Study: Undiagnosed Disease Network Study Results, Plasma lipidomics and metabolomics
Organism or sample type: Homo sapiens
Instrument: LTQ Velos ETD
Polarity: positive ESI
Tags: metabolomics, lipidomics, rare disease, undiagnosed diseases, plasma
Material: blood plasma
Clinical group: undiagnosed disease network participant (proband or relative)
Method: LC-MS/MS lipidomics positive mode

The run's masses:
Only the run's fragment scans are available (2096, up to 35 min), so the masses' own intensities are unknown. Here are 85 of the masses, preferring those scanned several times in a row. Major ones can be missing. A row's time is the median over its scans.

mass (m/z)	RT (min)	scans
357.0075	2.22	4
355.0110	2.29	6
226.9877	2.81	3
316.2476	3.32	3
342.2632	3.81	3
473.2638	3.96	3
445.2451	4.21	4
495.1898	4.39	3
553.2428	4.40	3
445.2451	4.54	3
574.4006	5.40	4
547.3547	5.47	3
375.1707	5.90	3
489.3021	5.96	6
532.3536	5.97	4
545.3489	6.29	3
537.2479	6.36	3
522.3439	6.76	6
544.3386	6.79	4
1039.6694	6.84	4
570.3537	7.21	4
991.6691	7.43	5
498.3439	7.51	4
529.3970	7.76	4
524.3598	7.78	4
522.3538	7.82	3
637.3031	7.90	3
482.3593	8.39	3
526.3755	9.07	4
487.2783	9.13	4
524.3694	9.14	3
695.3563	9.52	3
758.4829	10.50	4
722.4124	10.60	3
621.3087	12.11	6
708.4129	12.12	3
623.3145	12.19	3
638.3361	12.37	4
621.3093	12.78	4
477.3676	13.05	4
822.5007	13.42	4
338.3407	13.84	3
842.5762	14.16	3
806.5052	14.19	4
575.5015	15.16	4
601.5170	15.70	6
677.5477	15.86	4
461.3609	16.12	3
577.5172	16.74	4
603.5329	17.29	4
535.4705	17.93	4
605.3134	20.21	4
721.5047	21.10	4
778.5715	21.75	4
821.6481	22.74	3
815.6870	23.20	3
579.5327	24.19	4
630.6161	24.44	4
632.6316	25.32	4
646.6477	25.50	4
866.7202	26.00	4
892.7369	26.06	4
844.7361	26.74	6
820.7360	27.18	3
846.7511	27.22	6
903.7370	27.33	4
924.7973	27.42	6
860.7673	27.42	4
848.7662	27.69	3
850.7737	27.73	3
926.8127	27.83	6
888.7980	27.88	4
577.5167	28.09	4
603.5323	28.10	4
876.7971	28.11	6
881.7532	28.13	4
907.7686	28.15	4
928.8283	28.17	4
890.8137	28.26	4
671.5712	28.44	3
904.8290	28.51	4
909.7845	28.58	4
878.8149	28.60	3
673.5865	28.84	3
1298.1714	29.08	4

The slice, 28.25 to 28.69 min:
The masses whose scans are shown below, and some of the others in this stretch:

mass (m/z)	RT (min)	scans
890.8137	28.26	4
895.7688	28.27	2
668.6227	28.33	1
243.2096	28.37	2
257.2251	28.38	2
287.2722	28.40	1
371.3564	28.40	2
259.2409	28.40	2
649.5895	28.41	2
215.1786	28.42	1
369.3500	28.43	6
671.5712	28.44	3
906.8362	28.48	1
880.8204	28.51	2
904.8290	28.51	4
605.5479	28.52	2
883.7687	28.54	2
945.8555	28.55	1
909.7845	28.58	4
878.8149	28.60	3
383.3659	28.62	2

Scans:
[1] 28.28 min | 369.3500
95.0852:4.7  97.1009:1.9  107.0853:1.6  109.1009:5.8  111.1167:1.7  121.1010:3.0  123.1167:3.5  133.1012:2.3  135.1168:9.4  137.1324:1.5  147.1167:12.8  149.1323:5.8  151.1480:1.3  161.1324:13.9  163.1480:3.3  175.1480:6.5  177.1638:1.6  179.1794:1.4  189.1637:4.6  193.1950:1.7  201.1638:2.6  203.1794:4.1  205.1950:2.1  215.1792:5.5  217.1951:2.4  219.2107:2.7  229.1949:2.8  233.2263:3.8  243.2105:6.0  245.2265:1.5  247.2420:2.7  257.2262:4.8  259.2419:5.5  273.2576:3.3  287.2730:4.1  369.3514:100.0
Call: The ion is C27H45+. (p = 1.00). Class: Steroids and steroid derivatives.
Assigned peaks: 95.0852 C7H11+; 97.1009 C7H13+; 107.0853 C8H11+; 109.1009 C8H13+; 111.1167 C8H15+; 121.1010 C9H13+; 123.1167 C9H15+; 133.1012 C10H13+; 135.1168 C10H15+; 137.1324 C10H17+; 147.1167 C11H15+; 149.1323 C11H17+; 151.1480 C11H19+; 161.1324 C12H17+; 163.1480 C12H19+; 175.1480 C13H19+; 177.1638 C13H21+; 179.1794 C13H23+; 189.1637 C14H21+; 193.1950 C14H25+; 201.1638 C15H21+; 203.1794 C15H23+; 205.1950 C15H25+; 215.1792 C16H23+; 217.1951 C16H25+; 219.2107 C16H27+; 229.1949 C17H25+; 233.2263 C17H29+; 243.2105 C18H27+; 245.2265 C18H29+; 247.2420 C18H31+; 257.2262 C19H29+; 259.2419 C19H31+; 273.2576 C20H33+ loss of C7H12; 287.2730 C21H35+ loss of C6H10; 369.3514 C27H45+ precursor

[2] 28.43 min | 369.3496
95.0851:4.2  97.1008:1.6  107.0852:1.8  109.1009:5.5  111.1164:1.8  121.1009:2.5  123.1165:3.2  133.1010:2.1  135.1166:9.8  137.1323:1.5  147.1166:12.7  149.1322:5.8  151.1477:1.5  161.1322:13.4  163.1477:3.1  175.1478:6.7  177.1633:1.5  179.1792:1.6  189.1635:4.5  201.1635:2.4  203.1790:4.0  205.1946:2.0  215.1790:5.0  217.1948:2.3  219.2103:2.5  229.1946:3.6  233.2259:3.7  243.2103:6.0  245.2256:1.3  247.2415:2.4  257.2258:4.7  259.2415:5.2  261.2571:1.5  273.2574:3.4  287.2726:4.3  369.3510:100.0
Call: The ion is C27H45+. (p = 1.00). Class: Steroids and steroid derivatives.
Assigned peaks: 95.0851 C7H11+; 97.1008 C7H13+; 107.0852 C8H11+; 109.1009 C8H13+; 111.1164 C8H15+; 121.1009 C9H13+; 123.1165 C9H15+; 133.1010 C10H13+; 135.1166 C10H15+; 137.1323 C10H17+; 147.1166 C11H15+; 149.1322 C11H17+; 151.1477 C11H19+; 161.1322 C12H17+; 163.1477 C12H19+; 175.1478 C13H19+; 177.1633 C13H21+; 179.1792 C13H23+; 189.1635 C14H21+; 201.1635 C15H21+; 203.1790 C15H23+; 205.1946 C15H25+; 215.1790 C16H23+; 217.1948 C16H25+; 219.2103 C16H27+; 229.1946 C17H25+; 233.2259 C17H29+; 243.2103 C18H27+; 245.2256 C18H29+; 247.2415 C18H31+; 257.2258 C19H29+; 259.2415 C19H31+; 261.2571 C19H33+; 273.2574 C20H33+ loss of C7H12; 287.2726 C21H35+ loss of C6H10; 369.3510 C27H45+ precursor

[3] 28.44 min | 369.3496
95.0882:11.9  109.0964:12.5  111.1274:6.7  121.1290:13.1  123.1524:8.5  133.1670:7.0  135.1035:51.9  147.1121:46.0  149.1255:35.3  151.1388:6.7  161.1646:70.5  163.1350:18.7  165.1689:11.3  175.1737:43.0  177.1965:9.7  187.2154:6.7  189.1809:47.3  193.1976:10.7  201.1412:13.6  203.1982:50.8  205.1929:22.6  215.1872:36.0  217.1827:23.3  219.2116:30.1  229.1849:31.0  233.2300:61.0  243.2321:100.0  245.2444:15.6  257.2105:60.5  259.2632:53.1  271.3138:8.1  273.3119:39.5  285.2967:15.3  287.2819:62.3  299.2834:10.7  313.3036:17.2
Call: Ion formula probably C27H45+. A better scan would help confirm this. Much of the strong signal is not assigned to this ion.

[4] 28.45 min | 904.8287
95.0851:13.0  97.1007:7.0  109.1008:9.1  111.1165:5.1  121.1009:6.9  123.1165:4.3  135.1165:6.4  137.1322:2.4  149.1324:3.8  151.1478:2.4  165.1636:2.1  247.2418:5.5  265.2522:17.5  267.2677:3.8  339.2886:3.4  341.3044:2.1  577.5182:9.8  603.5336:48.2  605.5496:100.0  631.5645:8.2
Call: Lipid: TG 54:2 (C57H106O6, [M+NH4]+).
Assigned peaks: 95.0851 C7H11+; 97.1007 C7H13+; 109.1008 C8H13+; 111.1165 C8H15+; 121.1009 C9H13+; 123.1165 C9H15+; 135.1165 C10H15+; 247.2418 C18H31+; 265.2522 C18H33O+; 577.5182 C37H69O4+; 603.5336 C39H71O4+; 605.5496 C39H73O4+; 631.5645 C41H75O4+

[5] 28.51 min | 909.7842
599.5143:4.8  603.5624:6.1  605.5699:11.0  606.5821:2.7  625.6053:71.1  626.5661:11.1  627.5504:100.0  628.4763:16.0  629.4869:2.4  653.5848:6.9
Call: Comes out with scan 4, and together they fit one molecule, C57H106O6, as [M+NH4]+ there and [M+Na]+ here. The ion is then C57H106NaO6+.

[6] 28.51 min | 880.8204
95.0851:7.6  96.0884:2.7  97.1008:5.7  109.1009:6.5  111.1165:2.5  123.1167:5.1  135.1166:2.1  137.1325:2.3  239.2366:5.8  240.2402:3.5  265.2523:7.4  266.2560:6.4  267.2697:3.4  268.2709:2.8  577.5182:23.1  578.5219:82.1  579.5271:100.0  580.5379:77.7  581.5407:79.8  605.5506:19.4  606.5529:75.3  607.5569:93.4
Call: The ion is C55H108NO6+. The selected precursor is its M+2 isotope peak.

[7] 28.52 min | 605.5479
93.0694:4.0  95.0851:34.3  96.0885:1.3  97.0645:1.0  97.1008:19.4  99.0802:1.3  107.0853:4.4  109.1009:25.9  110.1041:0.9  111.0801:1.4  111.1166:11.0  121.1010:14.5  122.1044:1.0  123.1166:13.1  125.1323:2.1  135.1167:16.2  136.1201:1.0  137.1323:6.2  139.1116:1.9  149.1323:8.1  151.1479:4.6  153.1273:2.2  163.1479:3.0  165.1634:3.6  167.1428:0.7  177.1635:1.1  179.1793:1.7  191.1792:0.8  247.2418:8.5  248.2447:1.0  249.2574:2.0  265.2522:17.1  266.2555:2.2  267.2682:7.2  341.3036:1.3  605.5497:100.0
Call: The ion is C39H73O4+. (p = 0.96). Class: Glycerolipids.
Assigned peaks: 93.0694 C7H9+; 95.0851 C7H11+; 97.1008 C7H13+; 107.0853 C8H11+; 109.1009 C8H13+; 111.0801 C7H11O+; 111.1166 C8H15+; 121.1010 C9H13+; 123.1166 C9H15+; 125.1323 C9H17+; 135.1167 C10H15+; 137.1323 C10H17+; 139.1116 C9H15O+; 149.1323 C11H17+; 151.1479 C11H19+; 153.1273 C10H17O+; 163.1479 C12H19+; 165.1634 C12H21+; 179.1793 C13H23+; 247.2418 C18H31+; 249.2574 C18H33+; 265.2522 C18H33O+; 267.2682 C18H35O+; 605.5497 C39H73O4+ precursor

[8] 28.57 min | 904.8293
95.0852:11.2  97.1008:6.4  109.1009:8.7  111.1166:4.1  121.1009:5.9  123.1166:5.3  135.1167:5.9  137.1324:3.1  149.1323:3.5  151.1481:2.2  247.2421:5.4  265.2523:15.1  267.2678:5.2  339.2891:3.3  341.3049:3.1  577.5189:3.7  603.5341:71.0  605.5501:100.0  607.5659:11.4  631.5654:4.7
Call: [M+NH4]+ of TG 54:2, C57H106O6 (rule-based lipid annotation).
Assigned peaks: 95.0852 C7H11+; 97.1008 C7H13+; 109.1009 C8H13+; 111.1166 C8H15+; 121.1009 C9H13+; 123.1166 C9H15+; 135.1167 C10H15+; 247.2421 C18H31+; 265.2523 C18H33O+; 267.2678 C18H35O+; 603.5341 C39H71O4+; 605.5501 C39H73O4+; 607.5659 C39H75O4+; 631.5654 C41H75O4+

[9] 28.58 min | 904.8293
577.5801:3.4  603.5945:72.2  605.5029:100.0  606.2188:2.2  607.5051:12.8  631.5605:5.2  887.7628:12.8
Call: Ion formula probably C57H110NO6+. A better scan would help confirm this.

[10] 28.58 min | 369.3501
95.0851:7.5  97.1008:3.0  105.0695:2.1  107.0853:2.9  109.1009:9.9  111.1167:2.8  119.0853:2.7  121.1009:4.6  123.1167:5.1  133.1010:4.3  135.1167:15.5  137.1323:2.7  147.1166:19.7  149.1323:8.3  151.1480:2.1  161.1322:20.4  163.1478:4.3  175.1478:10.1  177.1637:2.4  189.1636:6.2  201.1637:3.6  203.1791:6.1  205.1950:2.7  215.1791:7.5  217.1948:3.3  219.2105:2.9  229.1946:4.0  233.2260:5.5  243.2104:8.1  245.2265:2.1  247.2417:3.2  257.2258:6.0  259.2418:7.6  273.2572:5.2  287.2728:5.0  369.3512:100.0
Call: The ion is C27H45+. (p = 1.00). Class: Steroids and steroid derivatives.
Assigned peaks: 95.0851 C7H11+; 97.1008 C7H13+; 105.0695 C8H9+; 107.0853 C8H11+; 109.1009 C8H13+; 111.1167 C8H15+; 119.0853 C9H11+; 121.1009 C9H13+; 123.1167 C9H15+; 133.1010 C10H13+; 135.1167 C10H15+; 137.1323 C10H17+; 147.1166 C11H15+; 149.1323 C11H17+; 151.1480 C11H19+; 161.1322 C12H17+; 163.1478 C12H19+; 175.1478 C13H19+; 177.1637 C13H21+; 189.1636 C14H21+; 201.1637 C15H21+; 203.1791 C15H23+; 205.1950 C15H25+; 215.1791 C16H23+; 217.1948 C16H25+; 219.2105 C16H27+; 229.1946 C17H25+; 233.2260 C17H29+; 243.2104 C18H27+; 245.2265 C18H29+; 247.2417 C18H31+; 257.2258 C19H29+; 259.2418 C19H31+; 273.2572 C20H33+ loss of C7H12; 287.2728 C21H35+ loss of C6H10; 369.3512 C27H45+ precursor

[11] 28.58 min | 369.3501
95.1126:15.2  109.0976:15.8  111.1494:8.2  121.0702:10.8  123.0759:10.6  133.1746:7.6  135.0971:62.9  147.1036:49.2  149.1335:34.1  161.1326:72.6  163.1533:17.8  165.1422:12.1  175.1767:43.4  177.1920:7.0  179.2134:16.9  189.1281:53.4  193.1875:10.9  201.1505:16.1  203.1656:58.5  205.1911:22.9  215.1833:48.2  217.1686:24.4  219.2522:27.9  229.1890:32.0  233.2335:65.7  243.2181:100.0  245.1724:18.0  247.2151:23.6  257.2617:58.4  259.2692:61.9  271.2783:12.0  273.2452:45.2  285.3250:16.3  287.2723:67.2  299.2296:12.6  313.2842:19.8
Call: The ion is C27H45+. A better scan would help confirm this. Much of the strong signal is not assigned to this ion.

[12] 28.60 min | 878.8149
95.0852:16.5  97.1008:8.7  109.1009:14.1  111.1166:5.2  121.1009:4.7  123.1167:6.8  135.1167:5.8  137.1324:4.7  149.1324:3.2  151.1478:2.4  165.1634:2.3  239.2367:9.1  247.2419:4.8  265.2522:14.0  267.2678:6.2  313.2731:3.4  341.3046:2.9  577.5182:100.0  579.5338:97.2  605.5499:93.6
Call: Lipid: TG 52:1 (C55H104O6, [M+NH4]+). Only the total of carbons and double bonds is known.
Assigned peaks: 95.0852 C7H11+; 97.1008 C7H13+; 109.1009 C8H13+; 111.1166 C8H15+; 121.1009 C9H13+; 123.1167 C9H15+; 135.1167 C10H15+; 137.1324 C10H17+; 239.2367 C16H31O+; 247.2419 C18H31+; 265.2522 C18H33O+; 267.2678 C18H35O+; 577.5182 C37H69O4+; 579.5338 C37H71O4+; 605.5499 C39H73O4+

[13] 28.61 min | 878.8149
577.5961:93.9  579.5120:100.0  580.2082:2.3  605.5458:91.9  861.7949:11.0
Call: The ion is C55H108NO6+. A better scan would help confirm this.

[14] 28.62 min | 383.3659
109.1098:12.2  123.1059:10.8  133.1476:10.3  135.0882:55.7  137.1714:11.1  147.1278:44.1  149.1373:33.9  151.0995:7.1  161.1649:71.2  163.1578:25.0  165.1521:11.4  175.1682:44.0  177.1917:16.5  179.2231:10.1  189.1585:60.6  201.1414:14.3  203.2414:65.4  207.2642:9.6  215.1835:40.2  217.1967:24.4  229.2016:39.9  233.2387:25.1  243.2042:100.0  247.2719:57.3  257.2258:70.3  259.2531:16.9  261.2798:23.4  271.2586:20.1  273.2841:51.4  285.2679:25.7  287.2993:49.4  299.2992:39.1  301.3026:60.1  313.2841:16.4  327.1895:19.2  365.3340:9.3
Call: The ion is C28H47+. A better scan would help confirm this. Much of the strong signal is not assigned to this ion.

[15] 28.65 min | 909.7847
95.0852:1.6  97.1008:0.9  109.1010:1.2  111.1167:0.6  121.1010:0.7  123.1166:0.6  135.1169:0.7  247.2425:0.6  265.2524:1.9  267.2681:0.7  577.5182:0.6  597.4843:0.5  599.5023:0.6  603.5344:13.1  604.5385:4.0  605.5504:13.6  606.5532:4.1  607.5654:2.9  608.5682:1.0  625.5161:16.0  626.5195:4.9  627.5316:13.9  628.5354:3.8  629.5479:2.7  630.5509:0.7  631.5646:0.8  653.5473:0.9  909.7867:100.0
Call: This mass peaks at the same time as that of scan 4, and together they fit one molecule, C57H106O6, as [M+NH4]+ there and [M+Na]+ here. So this ion is probably C57H106NaO6+.
Assigned peaks: 95.0852 C7H11+; 97.1008 C7H13+; 109.1010 C8H13+; 111.1167 C8H15+; 121.1010 C9H13+; 135.1169 C10H15+; 265.2524 C18H33O+; 267.2681 C18H35O+; 603.5344 C39H71O4+; 605.5504 C39H73O4+; 607.5654 C39H75O4+; 625.5161 C39H70NaO4+; 653.5473 C41H74NaO4+; 909.7867 C57H106NaO6+ precursor

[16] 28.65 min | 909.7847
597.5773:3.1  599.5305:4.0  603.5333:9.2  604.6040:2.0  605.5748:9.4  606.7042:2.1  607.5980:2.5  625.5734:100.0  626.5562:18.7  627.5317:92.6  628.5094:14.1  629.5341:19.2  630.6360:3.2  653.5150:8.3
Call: This mass peaks at the same time as that of scan 4, and the two masses fit one molecule, C57H106O6, as [M+NH4]+ there and [M+Na]+ here. So this ion is probably C57H106NaO6+.
Assigned peaks: 625.5734 C39H77O5+

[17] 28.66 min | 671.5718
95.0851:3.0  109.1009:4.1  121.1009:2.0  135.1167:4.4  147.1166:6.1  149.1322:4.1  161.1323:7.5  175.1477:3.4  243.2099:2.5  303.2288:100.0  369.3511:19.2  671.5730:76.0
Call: A weak lead: CE 18:2, C45H76O2, [M+Na]+. (p = 0.58).
Assigned peaks: 109.1009 C8H13+; 135.1167 C10H15+; 147.1166 C11H15+; 149.1322 C11H17+; 161.1323 C12H17+; 303.2288 C18H32NaO2+; 369.3511 C27H45+; 671.5730 C45H76NaO2+ precursor

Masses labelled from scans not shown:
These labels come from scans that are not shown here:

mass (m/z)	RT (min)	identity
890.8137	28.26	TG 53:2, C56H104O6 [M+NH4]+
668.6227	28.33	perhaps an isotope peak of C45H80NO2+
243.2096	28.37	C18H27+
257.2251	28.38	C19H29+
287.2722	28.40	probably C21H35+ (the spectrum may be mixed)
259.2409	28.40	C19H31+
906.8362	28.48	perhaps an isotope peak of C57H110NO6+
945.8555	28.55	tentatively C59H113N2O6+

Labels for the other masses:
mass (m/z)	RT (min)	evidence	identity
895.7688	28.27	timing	probably [M+Na]+ of the molecule that gives 890.8137 (TG 53:2)
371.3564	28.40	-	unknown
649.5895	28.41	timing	probably [M+H]+ of the molecule that gives 671.5712 (tentatively CE 18:2)
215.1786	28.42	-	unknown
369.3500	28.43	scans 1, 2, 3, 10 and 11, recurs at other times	C27H45+ (perhaps background, or a peak's tail)
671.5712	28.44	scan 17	tentatively CE 18:2, C45H76O2 [M+Na]+
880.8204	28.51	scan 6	perhaps an isotope peak of C55H108NO6+
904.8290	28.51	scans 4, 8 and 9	TG 54:2, C57H106O6 [M+NH4]+
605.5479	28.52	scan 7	C39H73O4+
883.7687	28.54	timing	probably [M+Na]+ of the molecule that gives 878.8149 (TG 52:1)
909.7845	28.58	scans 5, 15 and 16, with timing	probably [M+Na]+ of the molecule that gives 904.8290 (TG 54:2)
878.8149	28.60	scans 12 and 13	TG 52:1, C55H104O6 [M+NH4]+
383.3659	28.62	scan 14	probably C28H47+ (the spectrum may be mixed)

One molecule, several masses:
- At 28.26 min, 2 masses probably come from one molecule, TG 53:2 (C56H104O6): 890.8137 [M+NH4]+ and 895.7688 [M+Na]+.
- At 28.44 min, 2 masses probably come from one molecule, tentatively CE 18:2 (C45H76O2): 671.5712 [M+Na]+ and 649.5895 [M+H]+.
- At 28.51 min, 2 masses probably come from one molecule, TG 54:2 (C57H106O6): 904.8290 [M+NH4]+ and 909.7845 [M+Na]+.
- At 28.60 min, 2 masses probably come from one molecule, TG 52:1 (C55H104O6): 878.8149 [M+NH4]+ and 883.7687 [M+Na]+.